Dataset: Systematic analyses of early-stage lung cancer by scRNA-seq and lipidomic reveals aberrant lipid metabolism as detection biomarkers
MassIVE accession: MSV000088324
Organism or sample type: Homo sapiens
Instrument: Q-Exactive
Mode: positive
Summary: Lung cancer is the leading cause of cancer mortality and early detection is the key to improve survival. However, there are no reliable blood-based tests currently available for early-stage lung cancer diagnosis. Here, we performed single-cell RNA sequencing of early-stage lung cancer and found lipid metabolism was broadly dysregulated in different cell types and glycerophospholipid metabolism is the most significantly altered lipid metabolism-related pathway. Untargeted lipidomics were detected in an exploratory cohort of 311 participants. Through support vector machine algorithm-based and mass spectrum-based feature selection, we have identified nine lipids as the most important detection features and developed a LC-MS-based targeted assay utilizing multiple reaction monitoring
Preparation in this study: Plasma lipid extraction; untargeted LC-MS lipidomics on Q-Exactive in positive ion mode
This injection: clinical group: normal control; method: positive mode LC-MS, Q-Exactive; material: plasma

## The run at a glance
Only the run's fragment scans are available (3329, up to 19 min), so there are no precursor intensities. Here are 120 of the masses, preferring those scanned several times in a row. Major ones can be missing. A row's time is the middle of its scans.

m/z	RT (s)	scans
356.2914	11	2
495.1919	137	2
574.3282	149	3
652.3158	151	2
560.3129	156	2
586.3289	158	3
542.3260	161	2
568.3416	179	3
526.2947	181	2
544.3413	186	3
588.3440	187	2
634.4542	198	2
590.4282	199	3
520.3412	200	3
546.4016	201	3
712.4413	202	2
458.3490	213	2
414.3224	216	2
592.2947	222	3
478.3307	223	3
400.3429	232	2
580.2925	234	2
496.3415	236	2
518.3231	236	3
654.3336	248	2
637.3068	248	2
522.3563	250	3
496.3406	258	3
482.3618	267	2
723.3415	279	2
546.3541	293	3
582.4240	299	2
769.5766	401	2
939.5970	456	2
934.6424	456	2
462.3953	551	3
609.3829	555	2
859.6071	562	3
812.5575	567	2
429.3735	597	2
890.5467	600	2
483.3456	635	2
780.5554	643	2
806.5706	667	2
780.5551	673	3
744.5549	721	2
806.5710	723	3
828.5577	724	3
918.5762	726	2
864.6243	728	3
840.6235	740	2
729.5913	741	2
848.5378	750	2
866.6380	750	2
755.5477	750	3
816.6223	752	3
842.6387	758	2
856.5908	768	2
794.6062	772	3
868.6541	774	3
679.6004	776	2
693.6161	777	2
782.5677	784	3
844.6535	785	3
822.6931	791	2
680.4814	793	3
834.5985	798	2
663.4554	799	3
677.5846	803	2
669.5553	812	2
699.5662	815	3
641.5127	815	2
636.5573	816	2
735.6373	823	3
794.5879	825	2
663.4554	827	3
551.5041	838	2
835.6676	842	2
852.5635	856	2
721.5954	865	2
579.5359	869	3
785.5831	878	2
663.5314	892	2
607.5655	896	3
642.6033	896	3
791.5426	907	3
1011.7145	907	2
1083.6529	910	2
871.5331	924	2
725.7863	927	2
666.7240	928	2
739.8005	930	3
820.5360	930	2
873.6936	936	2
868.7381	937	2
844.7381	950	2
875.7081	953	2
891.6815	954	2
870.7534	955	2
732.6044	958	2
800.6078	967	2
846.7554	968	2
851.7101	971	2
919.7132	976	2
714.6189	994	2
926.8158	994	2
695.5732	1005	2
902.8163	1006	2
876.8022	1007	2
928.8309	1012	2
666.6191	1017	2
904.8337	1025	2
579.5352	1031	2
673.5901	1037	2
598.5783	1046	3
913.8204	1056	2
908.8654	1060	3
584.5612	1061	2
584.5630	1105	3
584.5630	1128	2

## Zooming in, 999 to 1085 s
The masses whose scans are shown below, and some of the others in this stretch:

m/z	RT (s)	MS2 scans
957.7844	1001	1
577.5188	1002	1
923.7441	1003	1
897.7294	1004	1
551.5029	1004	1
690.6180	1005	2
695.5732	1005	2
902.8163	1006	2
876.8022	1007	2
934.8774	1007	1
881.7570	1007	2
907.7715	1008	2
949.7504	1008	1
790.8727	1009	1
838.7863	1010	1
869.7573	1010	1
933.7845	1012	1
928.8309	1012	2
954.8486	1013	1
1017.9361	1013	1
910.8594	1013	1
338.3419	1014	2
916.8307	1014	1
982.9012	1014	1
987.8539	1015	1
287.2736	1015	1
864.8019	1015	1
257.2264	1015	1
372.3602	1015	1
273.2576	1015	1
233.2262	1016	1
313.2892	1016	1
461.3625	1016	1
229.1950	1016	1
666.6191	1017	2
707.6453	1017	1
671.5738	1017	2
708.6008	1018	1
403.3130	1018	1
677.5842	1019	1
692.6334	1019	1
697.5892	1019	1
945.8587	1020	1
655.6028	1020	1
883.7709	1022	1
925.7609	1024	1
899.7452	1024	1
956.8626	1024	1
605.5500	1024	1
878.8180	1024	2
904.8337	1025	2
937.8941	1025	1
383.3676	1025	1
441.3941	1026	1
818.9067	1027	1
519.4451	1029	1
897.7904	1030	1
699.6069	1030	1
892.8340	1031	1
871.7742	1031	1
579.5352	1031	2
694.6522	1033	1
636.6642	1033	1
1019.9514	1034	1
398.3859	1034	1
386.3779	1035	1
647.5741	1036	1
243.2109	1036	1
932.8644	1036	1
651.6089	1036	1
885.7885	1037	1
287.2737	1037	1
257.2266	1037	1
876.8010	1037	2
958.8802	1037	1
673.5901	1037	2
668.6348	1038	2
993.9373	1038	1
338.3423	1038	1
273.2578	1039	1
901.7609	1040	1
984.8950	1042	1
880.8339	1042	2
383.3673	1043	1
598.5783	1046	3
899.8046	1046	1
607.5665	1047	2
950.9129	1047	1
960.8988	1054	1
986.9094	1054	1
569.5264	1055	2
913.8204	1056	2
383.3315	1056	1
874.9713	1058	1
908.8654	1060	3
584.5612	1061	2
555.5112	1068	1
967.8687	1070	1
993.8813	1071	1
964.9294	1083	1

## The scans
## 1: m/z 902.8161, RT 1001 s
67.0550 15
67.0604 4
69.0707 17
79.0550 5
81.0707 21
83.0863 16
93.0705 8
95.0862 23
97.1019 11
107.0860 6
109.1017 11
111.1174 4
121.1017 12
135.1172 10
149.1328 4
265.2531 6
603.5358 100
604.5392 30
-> Lipid: TG 54:3 (C57H104O6, [M+NH4]+). Only the total of carbons and double bonds is known.
Fragment ions: m/z 67.0550 C5H7+; m/z 69.0707 C5H9+; m/z 79.0550 C6H7+; m/z 81.0707 C6H9+; m/z 83.0863 C6H11+; m/z 93.0705 C7H9+; m/z 95.0862 C7H11+; m/z 97.1019 C7H13+; m/z 107.0860 C8H11+; m/z 109.1017 C8H13+; m/z 111.1174 C8H15+; m/z 121.1017 C9H13+; m/z 135.1172 C10H15+; m/z 265.2531 C18H33O+; m/z 603.5358 C39H71O4+

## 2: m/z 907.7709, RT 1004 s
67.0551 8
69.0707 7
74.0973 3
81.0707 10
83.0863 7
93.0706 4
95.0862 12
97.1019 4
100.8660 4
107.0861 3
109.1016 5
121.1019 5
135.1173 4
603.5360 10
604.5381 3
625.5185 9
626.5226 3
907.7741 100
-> Comes out with scan 1, and the two masses fit one molecule, C57H104O6, as [M+NH4]+ there and [M+Na]+ here. That would make the ion C57H104NaO6+.
Fragment ions: m/z 67.0551 C5H7+; m/z 69.0707 C5H9+; m/z 81.0707 C6H9+; m/z 83.0863 C6H11+; m/z 93.0706 C7H9+; m/z 95.0862 C7H11+; m/z 97.1019 C7H13+; m/z 107.0861 C8H11+; m/z 109.1016 C8H13+; m/z 121.1019 C9H13+; m/z 135.1173 C10H15+; m/z 907.7741 C57H104NaO6+ precursor

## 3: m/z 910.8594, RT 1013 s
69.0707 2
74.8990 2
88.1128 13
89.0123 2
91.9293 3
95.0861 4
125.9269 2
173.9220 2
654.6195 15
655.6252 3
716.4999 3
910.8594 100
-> Low-mass fragments fit 95.0861 C7H11+, 88.1128 C5H14N+, 69.0707 C5H9+.

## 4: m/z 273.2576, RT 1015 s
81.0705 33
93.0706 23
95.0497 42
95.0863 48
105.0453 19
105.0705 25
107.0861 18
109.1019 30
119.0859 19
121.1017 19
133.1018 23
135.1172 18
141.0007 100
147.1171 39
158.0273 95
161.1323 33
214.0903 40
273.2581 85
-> Best ion formula, uncertain: C20H33+. (p = 0.74).
Fragment ions: m/z 81.0705 C6H9+; m/z 93.0706 C7H9+; m/z 95.0863 C7H11+; m/z 105.0705 C8H9+; m/z 107.0861 C8H11+; m/z 109.1019 C8H13+; m/z 119.0859 C9H11+; m/z 121.1017 C9H13+; m/z 133.1018 C10H13+; m/z 135.1172 C10H15+; m/z 147.1171 C11H15+; m/z 161.1323 C12H17+; m/z 273.2581 C20H33+ precursor

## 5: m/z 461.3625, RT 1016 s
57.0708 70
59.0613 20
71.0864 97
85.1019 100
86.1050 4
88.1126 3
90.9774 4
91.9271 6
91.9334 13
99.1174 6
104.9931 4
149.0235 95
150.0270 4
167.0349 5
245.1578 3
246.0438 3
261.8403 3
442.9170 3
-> [M+H]+ of C29H48O4; a weak lead is CC(C)CCCCCCCCOC(=O)c1ccccc1C(=O)OCCCCCCCC(C)C or something close to it. (p = 0.51). Likely class: Benzene and substituted derivatives.
Candidates for C29H48O4 [M+H]+, with the chance of each: CC(C)CCCCCCCCOC(=O)c1ccccc1C(=O)OCCCCCCCC(C)C: 0.08; 1-O-decyl 2-O-undecyl benzene-1,2-dicarboxylate, CCCCCCCCCCCOC(=O)c1ccccc1C(=O)OCCCCCCCCCC: 0.08; CC(C)CCCCCCCCCCOC(=O)c1ccccc1C(=O)OCCCCCC(C)C: 0.05; 1-O-decyl 2-O-(9-methyldecyl) benzene-1,2-dicarboxylate, CCCCCCCCCCOC(=O)c1ccccc1C(=O)OCCCCCCCCC(C)C: 0.04; 2-O-(8-methylnonyl) 1-O-undecyl benzene-1,2-dicarboxylate, CCCCCCCCCCCOC(=O)c1ccccc1C(=O)OCCCCCCCC(C)C: 0.03; not listed: 0.72
Fragment ions: m/z 57.0708 C4H9+; m/z 71.0864 C5H11+; m/z 85.1019 C6H13+; m/z 99.1174 C7H15+; m/z 149.0235 C8H5O3+; m/z 167.0349 C8H7O4+

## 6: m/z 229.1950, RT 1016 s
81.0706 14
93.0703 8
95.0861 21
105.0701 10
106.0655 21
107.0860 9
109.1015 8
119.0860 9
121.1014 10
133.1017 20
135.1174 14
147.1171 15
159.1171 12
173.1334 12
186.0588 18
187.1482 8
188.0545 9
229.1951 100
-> Ion formula C17H25+; adduct and structure open. (p = 0.99).
Fragment ions: m/z 81.0706 C6H9+; m/z 93.0703 C7H9+; m/z 95.0861 C7H11+; m/z 105.0701 C8H9+; m/z 107.0860 C8H11+; m/z 109.1015 C8H13+; m/z 119.0860 C9H11+; m/z 121.1014 C9H13+; m/z 133.1017 C10H13+ loss of C7H12; m/z 135.1174 C10H15+ loss of C7H10; m/z 147.1171 C11H15+ loss of C6H10; m/z 159.1171 C12H15+ loss of C5H10; m/z 173.1334 C13H17+ loss of C4H8; m/z 187.1482 C14H19+ loss of C3H6; m/z 229.1951 C17H25+ precursor

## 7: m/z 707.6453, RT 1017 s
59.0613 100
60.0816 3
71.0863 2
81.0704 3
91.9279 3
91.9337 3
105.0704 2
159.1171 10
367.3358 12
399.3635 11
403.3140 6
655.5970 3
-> Best ion formula, uncertain: C47H83N2O2+. This ion alone may not settle the call. (p = 0.77).
Fragment ions: m/z 59.0613 C2H7N2+; m/z 159.1171 C12H15+; m/z 399.3635 C28H47O+

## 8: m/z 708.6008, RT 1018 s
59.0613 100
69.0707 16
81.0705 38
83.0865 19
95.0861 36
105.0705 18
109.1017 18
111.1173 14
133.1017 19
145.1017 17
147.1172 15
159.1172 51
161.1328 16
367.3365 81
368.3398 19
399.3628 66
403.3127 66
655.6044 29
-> Best ion formula, uncertain: C44H83ClNO3+. (p = 0.86).
Fragment ions: m/z 69.0707 C5H9+; m/z 81.0705 C6H9+; m/z 83.0865 C6H11+; m/z 95.0861 C7H11+; m/z 105.0705 C8H9+; m/z 109.1017 C8H13+; m/z 111.1173 C8H15+; m/z 133.1017 C10H13+; m/z 145.1017 C11H13+; m/z 147.1172 C11H15+; m/z 159.1172 C12H15+; m/z 161.1328 C12H17+; m/z 367.3365 C27H43+

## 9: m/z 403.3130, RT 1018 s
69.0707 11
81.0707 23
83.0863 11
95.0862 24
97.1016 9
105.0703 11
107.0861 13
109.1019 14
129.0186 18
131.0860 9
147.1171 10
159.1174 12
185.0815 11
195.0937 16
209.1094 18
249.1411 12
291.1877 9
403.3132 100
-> Low-mass fragments fit 159.1174 C12H15+, 147.1171 C11H15+, 131.0860 C10H11+, 109.1019 C8H13+, 107.0861 C8H11+, 105.0703 C8H9+, 97.1016 C7H13+, 95.0862 C7H11+, 83.0863 C6H11+, 81.0707 C6H9+, 69.0707 C5H9+. Candidate ion formulas, none certain: C28H39N2+, score 0.10.

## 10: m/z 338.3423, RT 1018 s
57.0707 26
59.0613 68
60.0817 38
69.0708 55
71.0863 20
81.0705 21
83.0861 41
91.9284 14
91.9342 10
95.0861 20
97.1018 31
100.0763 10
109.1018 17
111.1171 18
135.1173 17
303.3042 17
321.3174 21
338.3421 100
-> Likely formula C22H43NO ([M+H]+, ion C22H44NO+). (p = 0.81).
Fragment ions: m/z 57.0707 C4H9+; m/z 60.0817 C3H10N+; m/z 69.0708 C5H9+; m/z 71.0863 C5H11+; m/z 81.0705 C6H9+; m/z 83.0861 C6H11+; m/z 95.0861 C7H11+; m/z 97.1018 C7H13+; m/z 100.0763 C5H10NO+; m/z 109.1018 C8H13+; m/z 111.1171 C8H15+; m/z 135.1173 C10H15+; m/z 303.3042 C22H39+ loss of H2O + NH3; m/z 321.3174 C22H41O+ loss of NH3; m/z 338.3421 C22H44NO+ precursor

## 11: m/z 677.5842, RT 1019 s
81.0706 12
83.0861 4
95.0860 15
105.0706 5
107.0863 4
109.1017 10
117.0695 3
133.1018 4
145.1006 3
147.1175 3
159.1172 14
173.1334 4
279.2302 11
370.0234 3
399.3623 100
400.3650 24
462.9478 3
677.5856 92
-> Best ion formula, uncertain: C44H78NaO3+. (p = 0.64).
Fragment ions: m/z 81.0706 C6H9+; m/z 95.0860 C7H11+; m/z 105.0706 C8H9+; m/z 107.0863 C8H11+; m/z 109.1017 C8H13+; m/z 159.1172 C12H15+; m/z 279.2302 C16H32NaO2+; m/z 677.5856 C44H78NaO3+ precursor

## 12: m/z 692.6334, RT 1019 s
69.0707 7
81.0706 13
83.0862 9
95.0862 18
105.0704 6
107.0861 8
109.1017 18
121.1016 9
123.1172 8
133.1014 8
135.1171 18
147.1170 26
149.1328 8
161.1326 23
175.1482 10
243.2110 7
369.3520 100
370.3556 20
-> cholesteryl ester; CE 20:3; C47H78O2; [M+NH4]+.
Fragment ions: m/z 69.0707 C5H9+; m/z 81.0706 C6H9+; m/z 83.0862 C6H11+; m/z 95.0862 C7H11+; m/z 105.0704 C8H9+; m/z 107.0861 C8H11+; m/z 109.1017 C8H13+; m/z 121.1016 C9H13+; m/z 123.1172 C9H15+; m/z 133.1014 C10H13+; m/z 135.1171 C10H15+; m/z 147.1170 C11H15+; m/z 149.1328 C11H17+; m/z 161.1326 C12H17+; m/z 175.1482 C13H19+; m/z 243.2110 C18H27+; m/z 369.3520 C27H45+

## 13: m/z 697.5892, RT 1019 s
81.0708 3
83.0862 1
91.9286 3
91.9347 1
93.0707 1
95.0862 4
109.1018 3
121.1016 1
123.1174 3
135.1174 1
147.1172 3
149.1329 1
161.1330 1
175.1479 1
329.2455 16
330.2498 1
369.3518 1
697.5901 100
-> Appears at about the same time as scan 12, and together they fit one molecule, C47H78O2, as [M+NH4]+ there and [M+Na]+ here. A weak lead: CE 20:3, C47H78O2, [M+Na]+. (p = 0.54).
Fragment ions: m/z 81.0708 C6H9+; m/z 83.0862 C6H11+; m/z 93.0707 C7H9+; m/z 95.0862 C7H11+; m/z 109.1018 C8H13+; m/z 121.1016 C9H13+; m/z 123.1174 C9H15+; m/z 135.1174 C10H15+; m/z 147.1172 C11H15+; m/z 149.1329 C11H17+; m/z 161.1330 C12H17+; m/z 329.2455 C20H34NaO2+; m/z 697.5901 C47H78NaO2+ precursor

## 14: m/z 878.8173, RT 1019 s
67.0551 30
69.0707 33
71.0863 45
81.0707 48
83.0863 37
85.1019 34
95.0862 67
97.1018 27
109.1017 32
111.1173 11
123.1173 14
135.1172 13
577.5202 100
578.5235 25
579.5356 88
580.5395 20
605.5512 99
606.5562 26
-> triacylglycerol; TG 52:1; C55H104O6; [M+NH4]+.
Fragment ions: m/z 67.0551 C5H7+; m/z 69.0707 C5H9+; m/z 71.0863 C5H11+; m/z 81.0707 C6H9+; m/z 83.0863 C6H11+; m/z 85.1019 C6H13+; m/z 95.0862 C7H11+; m/z 97.1018 C7H13+; m/z 109.1017 C8H13+; m/z 111.1173 C8H15+; m/z 123.1173 C9H15+; m/z 135.1172 C10H15+; m/z 577.5202 C37H69O4+; m/z 579.5356 C37H71O4+; m/z 605.5512 C39H73O4+

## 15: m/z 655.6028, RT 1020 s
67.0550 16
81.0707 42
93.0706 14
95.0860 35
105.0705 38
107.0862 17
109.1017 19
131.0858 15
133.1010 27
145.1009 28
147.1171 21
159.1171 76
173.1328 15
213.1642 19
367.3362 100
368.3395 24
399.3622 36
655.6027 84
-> Likely formula C44H78O3 ([M+H]+, ion C44H79O3+). (p = 0.88). Likely class: Steroids and steroid derivatives.
Fragment ions: m/z 67.0550 C5H7+; m/z 81.0707 C6H9+; m/z 93.0706 C7H9+; m/z 95.0860 C7H11+; m/z 105.0705 C8H9+; m/z 107.0862 C8H11+; m/z 109.1017 C8H13+; m/z 131.0858 C10H11+; m/z 133.1010 C10H13+; m/z 145.1009 C11H13+; m/z 147.1171 C11H15+; m/z 159.1171 C12H15+; m/z 173.1328 C13H17+; m/z 213.1642 C16H21+; m/z 367.3362 C27H43+; m/z 399.3622 C28H47O+; m/z 655.6027 C44H79O3+ precursor

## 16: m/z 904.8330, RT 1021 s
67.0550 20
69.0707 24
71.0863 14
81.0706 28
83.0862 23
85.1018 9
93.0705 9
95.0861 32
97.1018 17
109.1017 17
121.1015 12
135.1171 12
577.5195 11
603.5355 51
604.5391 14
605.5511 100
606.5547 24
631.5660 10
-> [M+NH4]+ of TG 54:2, C57H106O6 (rule-based lipid annotation).
Fragment ions: m/z 67.0550 C5H7+; m/z 69.0707 C5H9+; m/z 71.0863 C5H11+; m/z 81.0706 C6H9+; m/z 83.0862 C6H11+; m/z 85.1018 C6H13+; m/z 93.0705 C7H9+; m/z 95.0861 C7H11+; m/z 97.1018 C7H13+; m/z 109.1017 C8H13+; m/z 121.1015 C9H13+; m/z 135.1171 C10H15+; m/z 577.5195 C37H69O4+; m/z 603.5355 C39H71O4+; m/z 605.5511 C39H73O4+; m/z 631.5660 C41H75O4+

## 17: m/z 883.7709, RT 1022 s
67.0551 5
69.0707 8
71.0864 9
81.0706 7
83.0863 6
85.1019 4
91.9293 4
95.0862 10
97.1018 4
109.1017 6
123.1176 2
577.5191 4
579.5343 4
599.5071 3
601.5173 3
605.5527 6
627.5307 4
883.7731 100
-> Elutes with scan 14, and together they fit one molecule, C55H104O6, as [M+NH4]+ there and [M+Na]+ here. That would make the ion C55H104NaO6+.
Fragment ions: m/z 67.0551 C5H7+; m/z 69.0707 C5H9+; m/z 71.0864 C5H11+; m/z 81.0706 C6H9+; m/z 83.0863 C6H11+; m/z 85.1019 C6H13+; m/z 95.0862 C7H11+; m/z 97.1018 C7H13+; m/z 109.1017 C8H13+; m/z 123.1176 C9H15+; m/z 599.5071 C37H68NaO4+; m/z 601.5173 C37H70NaO4+; m/z 883.7731 C55H104NaO6+ precursor

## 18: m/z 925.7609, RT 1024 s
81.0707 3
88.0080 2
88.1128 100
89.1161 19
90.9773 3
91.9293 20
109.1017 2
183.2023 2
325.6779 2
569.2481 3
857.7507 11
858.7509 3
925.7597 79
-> Elutes with scan 16, and together they fit one molecule, C57H106O6, as [M+NH4]+ there and [M+K]+ here. So this ion is probably C57H106KO6+.

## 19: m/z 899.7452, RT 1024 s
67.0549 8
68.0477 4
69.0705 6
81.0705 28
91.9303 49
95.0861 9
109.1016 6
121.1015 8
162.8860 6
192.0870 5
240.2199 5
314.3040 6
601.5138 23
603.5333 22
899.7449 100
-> Comes out with scan 14, and together they fit one molecule, C55H104O6, as [M+NH4]+ there and [M+K]+ here. So this ion is probably C55H104KO6+.

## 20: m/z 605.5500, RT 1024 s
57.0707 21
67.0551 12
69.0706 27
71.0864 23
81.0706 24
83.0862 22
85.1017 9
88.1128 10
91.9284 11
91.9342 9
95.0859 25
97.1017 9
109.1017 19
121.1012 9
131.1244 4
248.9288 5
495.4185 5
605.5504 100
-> Likely formula C39H74O5 ([M+H-H2O]+, ion C39H73O4+). (p = 0.89). Likely class: Glycerolipids.
Fragment ions: m/z 57.0707 C4H9+; m/z 67.0551 C5H7+; m/z 69.0706 C5H9+; m/z 71.0864 C5H11+; m/z 81.0706 C6H9+; m/z 83.0862 C6H11+; m/z 85.1017 C6H13+; m/z 95.0859 C7H11+; m/z 97.1017 C7H13+; m/z 109.1017 C8H13+; m/z 121.1012 C9H13+; m/z 605.5504 C39H73O4+ precursor

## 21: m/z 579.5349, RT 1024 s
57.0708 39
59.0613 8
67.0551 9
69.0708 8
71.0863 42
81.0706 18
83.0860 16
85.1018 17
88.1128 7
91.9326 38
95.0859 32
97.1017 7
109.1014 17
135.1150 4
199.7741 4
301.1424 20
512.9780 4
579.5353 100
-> Likely formula C37H72O5 ([M+H-H2O]+, ion C37H71O4+). (p = 0.73).
Fragment ions: m/z 57.0708 C4H9+; m/z 67.0551 C5H7+; m/z 69.0708 C5H9+; m/z 71.0863 C5H11+; m/z 81.0706 C6H9+; m/z 83.0860 C6H11+; m/z 85.1018 C6H13+; m/z 95.0859 C7H11+; m/z 97.1017 C7H13+; m/z 109.1014 C8H13+; m/z 579.5353 C37H71O4+ precursor

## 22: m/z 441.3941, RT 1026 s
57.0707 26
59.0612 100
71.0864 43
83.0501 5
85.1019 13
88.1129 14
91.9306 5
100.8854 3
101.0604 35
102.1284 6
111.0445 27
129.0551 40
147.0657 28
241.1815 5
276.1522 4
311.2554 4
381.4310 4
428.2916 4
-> Likely formula C27H52O4 ([M+H]+, ion C27H53O4+). (p = 0.90). Likely class: Fatty Acyls.
Candidates for C27H52O4 [M+H]+, with the chance of each: CCCCCCCCCCCCCOC(=O)CCCCC(=O)OCCCCCCCC (in silico): 0.14; not listed: 0.86
Fragment ions: m/z 57.0707 C4H9+; m/z 71.0864 C5H11+; m/z 83.0501 C5H7O+; m/z 85.1019 C6H13+; m/z 101.0604 C5H9O2+; m/z 111.0445 C6H7O2+; m/z 129.0551 C6H9O3+; m/z 147.0657 C6H11O4+; m/z 241.1815 C14H25O3+

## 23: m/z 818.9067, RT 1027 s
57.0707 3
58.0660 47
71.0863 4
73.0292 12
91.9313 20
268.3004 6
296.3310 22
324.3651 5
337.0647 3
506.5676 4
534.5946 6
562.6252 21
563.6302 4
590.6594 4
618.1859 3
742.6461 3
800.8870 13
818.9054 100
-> Low-mass fragments fit 73.0292 C3H5O2+, 71.0863 C5H11+, 58.0660 C3H8N+, 57.0707 C4H9+.

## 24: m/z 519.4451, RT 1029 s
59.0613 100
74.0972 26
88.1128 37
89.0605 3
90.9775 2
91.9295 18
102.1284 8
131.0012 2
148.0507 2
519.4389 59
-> Low-mass fragments fit 102.1284 C6H16N+, 88.1128 C5H14N+, 74.0972 C4H12N+, 59.0613 C2H7N2+.

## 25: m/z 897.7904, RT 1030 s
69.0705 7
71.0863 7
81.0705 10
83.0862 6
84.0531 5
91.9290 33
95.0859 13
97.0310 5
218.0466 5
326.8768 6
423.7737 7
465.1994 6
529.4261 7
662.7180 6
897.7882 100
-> Ion formula C56H106NaO6+; adduct and structure open. This ion alone may not settle the call.

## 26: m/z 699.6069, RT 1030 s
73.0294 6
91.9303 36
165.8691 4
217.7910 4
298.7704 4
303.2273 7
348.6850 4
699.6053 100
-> Ion formula C47H80NaO2+; adduct and structure open. A better scan would help confirm this.

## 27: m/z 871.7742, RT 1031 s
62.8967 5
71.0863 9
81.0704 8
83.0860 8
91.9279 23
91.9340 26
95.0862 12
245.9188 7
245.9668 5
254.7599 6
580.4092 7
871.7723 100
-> Ion formula C54H104NaO6+; adduct and structure open. A better scan would help confirm this.

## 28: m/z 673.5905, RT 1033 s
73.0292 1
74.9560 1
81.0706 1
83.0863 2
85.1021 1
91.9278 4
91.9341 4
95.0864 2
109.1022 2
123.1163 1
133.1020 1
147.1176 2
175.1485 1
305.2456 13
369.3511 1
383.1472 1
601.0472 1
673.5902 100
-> Likely formula C45H78O2 ([M+Na]+, ion C45H78NaO2+). (p = 0.88). Likely class: Steroids and steroid derivatives.
Fragment ions: m/z 73.0292 C3H5O2+; m/z 81.0706 C6H9+; m/z 83.0863 C6H11+; m/z 85.1021 C6H13+; m/z 95.0864 C7H11+; m/z 109.1022 C8H13+; m/z 123.1163 C9H15+; m/z 133.1020 C10H13+; m/z 147.1176 C11H15+; m/z 175.1485 C13H19+; m/z 305.2456 C18H34NaO2+; m/z 673.5902 C45H78NaO2+ precursor

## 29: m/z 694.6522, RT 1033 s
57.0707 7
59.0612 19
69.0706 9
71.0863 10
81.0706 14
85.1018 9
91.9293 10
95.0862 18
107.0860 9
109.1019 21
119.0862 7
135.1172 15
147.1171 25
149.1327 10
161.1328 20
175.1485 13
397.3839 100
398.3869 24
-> [M+NH4]+ of C47H80O2; probably SE 29:1/18:2, CCCCCC=CCC=CCCCCCCCC(=O)OC1CCC2(C)C(=CCC3C2CCC2(C)C(C(C)CCC(CC)C(C)C)CCC32)C1 or a near isomer. (p = 0.84). Likely class: Steroids and steroid derivatives.
Candidates for C47H80O2 [M+NH4]+, with the chance of each: SE 29:1/18:2, CCCCCC=CCC=CCCCCCCCC(=O)OC1CCC2(C)C(=CCC3C2CCC2(C)C(C(C)CCC(CC)C(C)C)CCC32)C1: 0.46; CCCCCCCCCC=CC=CCCCCCC(=O)OC1CCC2(C)C(=CCC3C2CCC2(C)C(C(C)CCC(C)C(C)C)CCC32)C1: 0.04; CCCCCC1CC1CC1CC1CCCCCCCC(=O)OC1CCC2(C)C(=CCC3C2CCC2(C)C(C(C)CCCC(C)C)CCC32)C1: 0.03; not listed: 0.47
Fragment ions: m/z 57.0707 C4H9+; m/z 69.0706 C5H9+; m/z 71.0863 C5H11+; m/z 81.0706 C6H9+; m/z 85.1018 C6H13+; m/z 95.0862 C7H11+; m/z 107.0860 C8H11+; m/z 109.1019 C8H13+; m/z 119.0862 C9H11+; m/z 135.1172 C10H15+; m/z 147.1171 C11H15+; m/z 149.1327 C11H17+; m/z 161.1328 C12H17+; m/z 175.1485 C13H19+; m/z 397.3839 C29H49+

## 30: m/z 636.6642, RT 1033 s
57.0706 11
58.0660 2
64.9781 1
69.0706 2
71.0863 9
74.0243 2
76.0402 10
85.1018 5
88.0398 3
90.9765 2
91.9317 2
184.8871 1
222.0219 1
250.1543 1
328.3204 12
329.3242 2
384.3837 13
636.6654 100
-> Candidate ion formulas, none certain: C42H86NO2+, score 0.87. If C42H86NO2+: fragments: 384.3837 C24H50NO2+, 328.3204 C20H42NO2+, 88.0398 C3H6NO2+, 85.1018 C6H13+, 76.0402 C2H6NO2+, 74.0243 C2H4NO2+, 71.0863 C5H11+, 69.0706 C5H9+, 58.0660 C3H8N+, 57.0706 C4H9+.

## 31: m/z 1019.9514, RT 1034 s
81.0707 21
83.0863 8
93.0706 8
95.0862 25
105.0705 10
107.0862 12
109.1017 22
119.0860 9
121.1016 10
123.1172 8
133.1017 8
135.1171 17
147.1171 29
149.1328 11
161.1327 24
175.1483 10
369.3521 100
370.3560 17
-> Low-mass fragments fit 149.1328 C11H17+, 147.1171 C11H15+, 135.1171 C10H15+, 133.1017 C10H13+, 123.1172 C9H15+, 121.1016 C9H13+, 119.0860 C9H11+, 109.1017 C8H13+, 107.0862 C8H11+, 105.0705 C8H9+, 95.0862 C7H11+, 93.0706 C7H9+, 83.0863 C6H11+, 81.0707 C6H9+.

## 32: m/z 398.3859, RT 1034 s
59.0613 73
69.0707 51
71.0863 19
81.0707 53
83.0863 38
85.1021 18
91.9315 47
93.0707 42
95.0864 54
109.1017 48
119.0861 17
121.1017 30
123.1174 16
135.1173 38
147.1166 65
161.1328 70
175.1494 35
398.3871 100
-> Low-mass fragments fit 161.1328 C12H17+, 135.1173 C10H15+, 123.1174 C9H15+, 121.1017 C9H13+, 119.0861 C9H11+, 109.1017 C8H13+, 95.0864 C7H11+, 93.0707 C7H9+, 85.1021 C6H13+, 83.0863 C6H11+, 81.0707 C6H9+, 71.0863 C5H11+, 69.0707 C5H9+, 59.0613 C2H7N2+.

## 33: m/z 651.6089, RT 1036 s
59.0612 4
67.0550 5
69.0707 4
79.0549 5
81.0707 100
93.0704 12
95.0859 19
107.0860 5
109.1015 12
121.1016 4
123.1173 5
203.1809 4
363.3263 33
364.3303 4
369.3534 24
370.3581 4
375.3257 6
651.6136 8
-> Comes out with scan 28, and the two masses fit one molecule, C45H78O2, as [M+Na]+ there and [M+H]+ here. A weak lead: CE 18:1, C45H78O2, [M+H]+. (p = 0.58).
Fragment ions: m/z 67.0550 C5H7+; m/z 69.0707 C5H9+; m/z 79.0549 C6H7+; m/z 81.0707 C6H9+; m/z 93.0704 C7H9+; m/z 95.0859 C7H11+; m/z 107.0860 C8H11+; m/z 109.1015 C8H13+; m/z 121.1016 C9H13+; m/z 123.1173 C9H15+; m/z 203.1809 C15H23+; m/z 363.3263 C24H43O2+; m/z 369.3534 C27H45+; m/z 375.3257 C25H43O2+; m/z 651.6136 C45H79O2+ precursor

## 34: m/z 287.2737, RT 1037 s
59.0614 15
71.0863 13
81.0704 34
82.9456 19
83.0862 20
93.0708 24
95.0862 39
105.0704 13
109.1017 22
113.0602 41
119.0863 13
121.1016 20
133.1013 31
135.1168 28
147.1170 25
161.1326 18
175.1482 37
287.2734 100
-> Ion formula C21H35+; adduct and structure open. (p = 0.99).
Fragment ions: m/z 71.0863 C5H11+; m/z 81.0704 C6H9+; m/z 83.0862 C6H11+; m/z 93.0708 C7H9+; m/z 95.0862 C7H11+; m/z 105.0704 C8H9+; m/z 109.1017 C8H13+; m/z 119.0863 C9H11+; m/z 121.1016 C9H13+; m/z 133.1013 C10H13+; m/z 135.1168 C10H15+; m/z 147.1170 C11H15+; m/z 161.1326 C12H17+; m/z 175.1482 C13H19+; m/z 287.2734 C21H35+ precursor

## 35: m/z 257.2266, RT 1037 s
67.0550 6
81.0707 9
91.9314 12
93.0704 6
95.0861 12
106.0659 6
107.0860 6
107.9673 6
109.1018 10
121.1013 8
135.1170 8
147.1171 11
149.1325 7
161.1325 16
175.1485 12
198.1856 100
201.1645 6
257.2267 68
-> Ion formula C19H29+; adduct and structure open.

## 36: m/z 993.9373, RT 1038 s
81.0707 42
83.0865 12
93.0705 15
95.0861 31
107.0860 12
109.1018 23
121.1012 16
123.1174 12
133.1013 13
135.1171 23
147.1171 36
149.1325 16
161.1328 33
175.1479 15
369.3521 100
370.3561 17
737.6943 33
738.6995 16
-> Low-mass fragments fit 161.1328 C12H17+, 147.1171 C11H15+, 135.1171 C10H15+, 123.1174 C9H15+, 121.1012 C9H13+, 109.1018 C8H13+, 107.0860 C8H11+, 95.0861 C7H11+, 93.0705 C7H9+, 83.0865 C6H11+, 81.0707 C6H9+.

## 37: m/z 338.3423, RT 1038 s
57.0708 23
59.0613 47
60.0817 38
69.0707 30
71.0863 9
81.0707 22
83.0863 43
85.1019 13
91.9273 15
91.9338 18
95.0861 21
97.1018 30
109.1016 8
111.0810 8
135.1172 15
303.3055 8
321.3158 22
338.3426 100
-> Likely formula C22H43NO ([M+H]+, ion C22H44NO+). (p = 0.81).
Fragment ions: m/z 57.0708 C4H9+; m/z 60.0817 C3H10N+; m/z 69.0707 C5H9+; m/z 71.0863 C5H11+; m/z 81.0707 C6H9+; m/z 83.0863 C6H11+; m/z 85.1019 C6H13+; m/z 95.0861 C7H11+; m/z 97.1018 C7H13+; m/z 109.1016 C8H13+; m/z 111.0810 C7H11O+; m/z 135.1172 C10H15+; m/z 303.3055 C22H39+ loss of H2O + NH3; m/z 321.3158 C22H41O+ loss of NH3; m/z 338.3426 C22H44NO+ precursor

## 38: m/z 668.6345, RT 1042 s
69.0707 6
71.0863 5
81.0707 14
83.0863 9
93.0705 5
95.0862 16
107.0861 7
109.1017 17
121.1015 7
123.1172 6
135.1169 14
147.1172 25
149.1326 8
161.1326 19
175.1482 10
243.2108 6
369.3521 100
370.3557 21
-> Appears at about the same time as scan 33, and the two masses fit one molecule, C45H78O2, as [M+H]+ there and [M+NH4]+ here. Lipid: CE 18:1 (C45H78O2, [M+NH4]+).
Fragment ions: m/z 69.0707 C5H9+; m/z 71.0863 C5H11+; m/z 81.0707 C6H9+; m/z 83.0863 C6H11+; m/z 93.0705 C7H9+; m/z 95.0862 C7H11+; m/z 107.0861 C8H11+; m/z 109.1017 C8H13+; m/z 121.1015 C9H13+; m/z 123.1172 C9H15+; m/z 135.1169 C10H15+; m/z 147.1172 C11H15+; m/z 149.1326 C11H17+; m/z 161.1326 C12H17+; m/z 175.1482 C13H19+; m/z 243.2108 C18H27+; m/z 369.3521 C27H45+

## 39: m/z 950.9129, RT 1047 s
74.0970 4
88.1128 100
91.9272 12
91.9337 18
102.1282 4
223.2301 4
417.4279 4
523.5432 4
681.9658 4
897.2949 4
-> Best ion formula, uncertain: C60H120NO6+. (p = 0.79)

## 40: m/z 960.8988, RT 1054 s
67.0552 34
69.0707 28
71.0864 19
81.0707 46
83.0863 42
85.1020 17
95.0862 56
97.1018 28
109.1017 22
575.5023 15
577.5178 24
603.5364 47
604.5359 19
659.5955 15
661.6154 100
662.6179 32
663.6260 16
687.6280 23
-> Lipid: TG 58:2 (C61H114O6, [M+NH4]+).
Fragment ions: m/z 67.0552 C5H7+; m/z 69.0707 C5H9+; m/z 71.0864 C5H11+; m/z 81.0707 C6H9+; m/z 83.0863 C6H11+; m/z 85.1020 C6H13+; m/z 95.0862 C7H11+; m/z 97.1018 C7H13+; m/z 109.1017 C8H13+; m/z 575.5023 C37H67O4+; m/z 577.5178 C37H69O4+; m/z 603.5364 C39H71O4+; m/z 604.5359 C38H70NO4+; m/z 661.6154 C43H81O4+; m/z 687.6280 C45H83O4+

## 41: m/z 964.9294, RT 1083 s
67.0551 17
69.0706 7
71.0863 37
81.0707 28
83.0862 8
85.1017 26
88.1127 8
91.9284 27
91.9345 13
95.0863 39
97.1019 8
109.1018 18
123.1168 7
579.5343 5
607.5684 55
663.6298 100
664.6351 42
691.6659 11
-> Level 3: TG 58:0 | C61H118O6 | [M+NH4]+.
Fragment ions: m/z 67.0551 C5H7+; m/z 69.0706 C5H9+; m/z 71.0863 C5H11+; m/z 81.0707 C6H9+; m/z 83.0862 C6H11+; m/z 85.1017 C6H13+; m/z 88.1127 C5H14N+; m/z 95.0863 C7H11+; m/z 97.1019 C7H13+; m/z 109.1018 C8H13+; m/z 123.1168 C9H15+; m/z 579.5343 C37H71O4+; m/z 607.5684 C39H75O4+; m/z 663.6298 C43H83O4+; m/z 691.6659 C45H87O4+

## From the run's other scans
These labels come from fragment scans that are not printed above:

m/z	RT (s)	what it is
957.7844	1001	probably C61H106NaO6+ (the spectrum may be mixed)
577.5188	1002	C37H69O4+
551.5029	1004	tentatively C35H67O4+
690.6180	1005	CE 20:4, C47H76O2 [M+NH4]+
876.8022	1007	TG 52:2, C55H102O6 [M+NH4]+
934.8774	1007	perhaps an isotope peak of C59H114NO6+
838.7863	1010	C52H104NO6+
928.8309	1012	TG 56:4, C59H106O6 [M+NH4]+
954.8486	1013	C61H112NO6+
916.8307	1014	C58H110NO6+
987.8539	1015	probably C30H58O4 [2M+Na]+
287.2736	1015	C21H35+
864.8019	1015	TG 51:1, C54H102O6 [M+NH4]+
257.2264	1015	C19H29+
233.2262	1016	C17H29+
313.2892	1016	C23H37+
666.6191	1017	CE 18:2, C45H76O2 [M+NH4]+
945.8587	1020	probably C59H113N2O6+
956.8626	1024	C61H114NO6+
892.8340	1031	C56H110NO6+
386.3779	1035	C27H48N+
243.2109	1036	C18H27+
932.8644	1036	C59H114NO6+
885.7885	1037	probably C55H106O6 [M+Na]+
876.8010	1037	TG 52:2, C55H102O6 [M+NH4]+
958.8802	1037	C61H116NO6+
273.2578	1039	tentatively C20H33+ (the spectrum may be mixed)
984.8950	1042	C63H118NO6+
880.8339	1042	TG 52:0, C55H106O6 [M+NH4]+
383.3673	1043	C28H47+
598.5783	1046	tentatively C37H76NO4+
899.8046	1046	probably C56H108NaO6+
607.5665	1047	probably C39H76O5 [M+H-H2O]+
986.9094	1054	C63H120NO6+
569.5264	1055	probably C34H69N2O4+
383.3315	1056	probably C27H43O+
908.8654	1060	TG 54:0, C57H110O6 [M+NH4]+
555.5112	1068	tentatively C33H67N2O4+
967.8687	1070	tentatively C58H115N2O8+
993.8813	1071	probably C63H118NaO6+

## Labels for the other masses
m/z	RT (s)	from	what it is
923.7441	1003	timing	probably [M+K]+ of the molecule that gives 902.8163 (TG 54:3)
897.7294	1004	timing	probably [M+K]+ of the molecule that gives 876.8022 (TG 52:2)
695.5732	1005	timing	probably [M+Na]+ of the molecule that gives 690.6180 (CE 20:4)
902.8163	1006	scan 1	TG 54:3, C57H104O6 [M+NH4]+
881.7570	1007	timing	probably [M+Na]+ of the molecule that gives 876.8022 (TG 52:2)
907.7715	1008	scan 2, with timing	probably [M+Na]+ of the molecule that gives 902.8163 (TG 54:3)
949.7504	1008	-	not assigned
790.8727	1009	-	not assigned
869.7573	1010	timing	probably [M+Na]+ of the molecule that gives 864.8019 (TG 51:1)
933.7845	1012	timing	probably [M+Na]+ of the molecule that gives 928.8309 (TG 56:4)
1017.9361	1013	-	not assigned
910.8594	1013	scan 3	not assigned
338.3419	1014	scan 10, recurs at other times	probably C22H43NO [M+H]+ (perhaps background, or a peak's tail)
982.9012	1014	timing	probably [2M+NH4]+ of the molecule that gives 987.8539 (C30H58O4)
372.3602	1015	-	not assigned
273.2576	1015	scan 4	tentatively C20H33+
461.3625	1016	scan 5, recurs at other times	tentatively CC(C)CCCCCCCCOC(=O)c1ccccc1C(=O)OCCCCCCCC(C)C or an isomer, C29H48O4 [M+H]+, usually a lab contaminant (perhaps background, or a peak's tail)
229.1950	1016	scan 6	C17H25+
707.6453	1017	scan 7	tentatively C47H83N2O2+
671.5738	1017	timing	probably [M+Na]+ of the molecule that gives 666.6191 (CE 18:2)
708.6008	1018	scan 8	tentatively C44H83ClNO3+
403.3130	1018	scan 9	not assigned
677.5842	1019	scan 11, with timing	probably [M+Na]+ of the molecule that gives 655.6028 (C44H78O3)
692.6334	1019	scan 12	CE 20:3, C47H78O2 [M+NH4]+
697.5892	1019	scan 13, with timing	probably [M+Na]+ of the molecule that gives 692.6334 (CE 20:3)
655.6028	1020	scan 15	probably C44H78O3 [M+H]+
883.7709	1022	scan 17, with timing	probably [M+Na]+ of the molecule that gives 878.8180 (TG 52:1)
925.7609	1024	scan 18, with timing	probably [M+K]+ of the molecule that gives 904.8337 (TG 54:2)
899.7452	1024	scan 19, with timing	probably [M+K]+ of the molecule that gives 878.8180 (TG 52:1)
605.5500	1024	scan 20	probably C39H74O5 [M+H-H2O]+
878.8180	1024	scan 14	TG 52:1, C55H104O6 [M+NH4]+
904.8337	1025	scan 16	TG 54:2, C57H106O6 [M+NH4]+
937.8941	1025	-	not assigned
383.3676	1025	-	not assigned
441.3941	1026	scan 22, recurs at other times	probably C27H52O4 [M+H]+ (perhaps background, or a peak's tail)
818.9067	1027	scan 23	not assigned
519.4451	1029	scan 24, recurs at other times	not assigned (perhaps background, or a peak's tail)
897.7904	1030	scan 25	probably C56H106NaO6+
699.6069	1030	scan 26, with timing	probably [M+Na]+ of the molecule that gives 694.6522 (likely SE 29:1/18:2 or an isomer)
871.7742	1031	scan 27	probably C54H104NaO6+
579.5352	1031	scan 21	probably C37H72O5 [M+H-H2O]+
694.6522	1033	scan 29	likely SE 29:1/18:2 or an isomer, C47H80O2 [M+NH4]+
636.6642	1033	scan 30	not assigned
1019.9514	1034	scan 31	not assigned
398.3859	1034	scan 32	not assigned
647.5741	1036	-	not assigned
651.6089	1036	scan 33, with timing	probably [M+H]+ of the molecule that gives 668.6348 (CE 18:1)
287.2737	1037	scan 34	C21H35+
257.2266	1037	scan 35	probably C19H29+
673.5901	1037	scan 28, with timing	probably [M+Na]+ of the molecule that gives 668.6348 (CE 18:1)
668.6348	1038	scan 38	CE 18:1, C45H78O2 [M+NH4]+
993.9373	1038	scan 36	not assigned
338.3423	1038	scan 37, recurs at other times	probably C22H43NO [M+H]+ (perhaps background, or a peak's tail)
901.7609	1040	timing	probably [M+K]+ of the molecule that gives 880.8339 (TG 52:0)
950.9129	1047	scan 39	tentatively C60H120NO6+
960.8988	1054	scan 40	TG 58:2, C61H114O6 [M+NH4]+
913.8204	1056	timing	probably [M+Na]+ of the molecule that gives 908.8654 (TG 54:0)
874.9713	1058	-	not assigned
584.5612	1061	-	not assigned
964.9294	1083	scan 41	TG 58:0, C61H118O6 [M+NH4]+

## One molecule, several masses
- At 1005 s, 2 masses probably come from one molecule, CE 20:4 (C47H76O2): 690.6180 [M+NH4]+ and 695.5732 [M+Na]+.
- At 1006 s, 3 masses probably come from one molecule, TG 54:3 (C57H104O6): 902.8163 [M+NH4]+, 907.7715 [M+Na]+ and 923.7441 [M+K]+.
- At 1007 s, 3 masses probably come from one molecule, TG 52:2 (C55H102O6): 876.8022 [M+NH4]+, 881.7570 [M+Na]+ and 897.7294 [M+K]+.
- At 1012 s, 2 masses probably come from one molecule, TG 56:4 (C59H106O6): 928.8309 [M+NH4]+ and 933.7845 [M+Na]+.
- At 1015 s, 2 masses probably come from one molecule, C30H58O4: 987.8539 [2M+Na]+ and 982.9012 [2M+NH4]+.
- At 1015 s, 2 masses probably come from one molecule, TG 51:1 (C54H102O6): 864.8019 [M+NH4]+ and 869.7573 [M+Na]+.
- At 1017 s, 2 masses probably come from one molecule, CE 18:2 (C45H76O2): 666.6191 [M+NH4]+ and 671.5738 [M+Na]+.
- At 1019 s, 2 masses probably come from one molecule, CE 20:3 (C47H78O2): 692.6334 [M+NH4]+ and 697.5892 [M+Na]+.
- At 1020 s, 2 masses probably come from one molecule, C44H78O3: 655.6028 [M+H]+ and 677.5842 [M+Na]+.
- At 1024 s, 3 masses probably come from one molecule, TG 52:1 (C55H104O6): 878.8180 [M+NH4]+, 883.7709 [M+Na]+ and 899.7452 [M+K]+.
- At 1025 s, 2 masses probably come from one molecule, TG 54:2 (C57H106O6): 904.8337 [M+NH4]+ and 925.7609 [M+K]+.
- At 1033 s, 2 masses probably come from one molecule, likely SE 29:1/18:2 or an isomer (C47H80O2): 694.6522 [M+NH4]+ and 699.6069 [M+Na]+.
- At 1038 s, 3 masses probably come from one molecule, CE 18:1 (C45H78O2): 668.6348 [M+NH4]+, 651.6089 [M+H]+ and 673.5901 [M+Na]+.
- At 1042 s, 2 masses probably come from one molecule, TG 52:0 (C55H106O6): 880.8339 [M+NH4]+ and 901.7609 [M+K]+.
- At 1060 s, 2 masses probably come from one molecule, TG 54:0 (C57H110O6): 908.8654 [M+NH4]+ and 913.8204 [M+Na]+.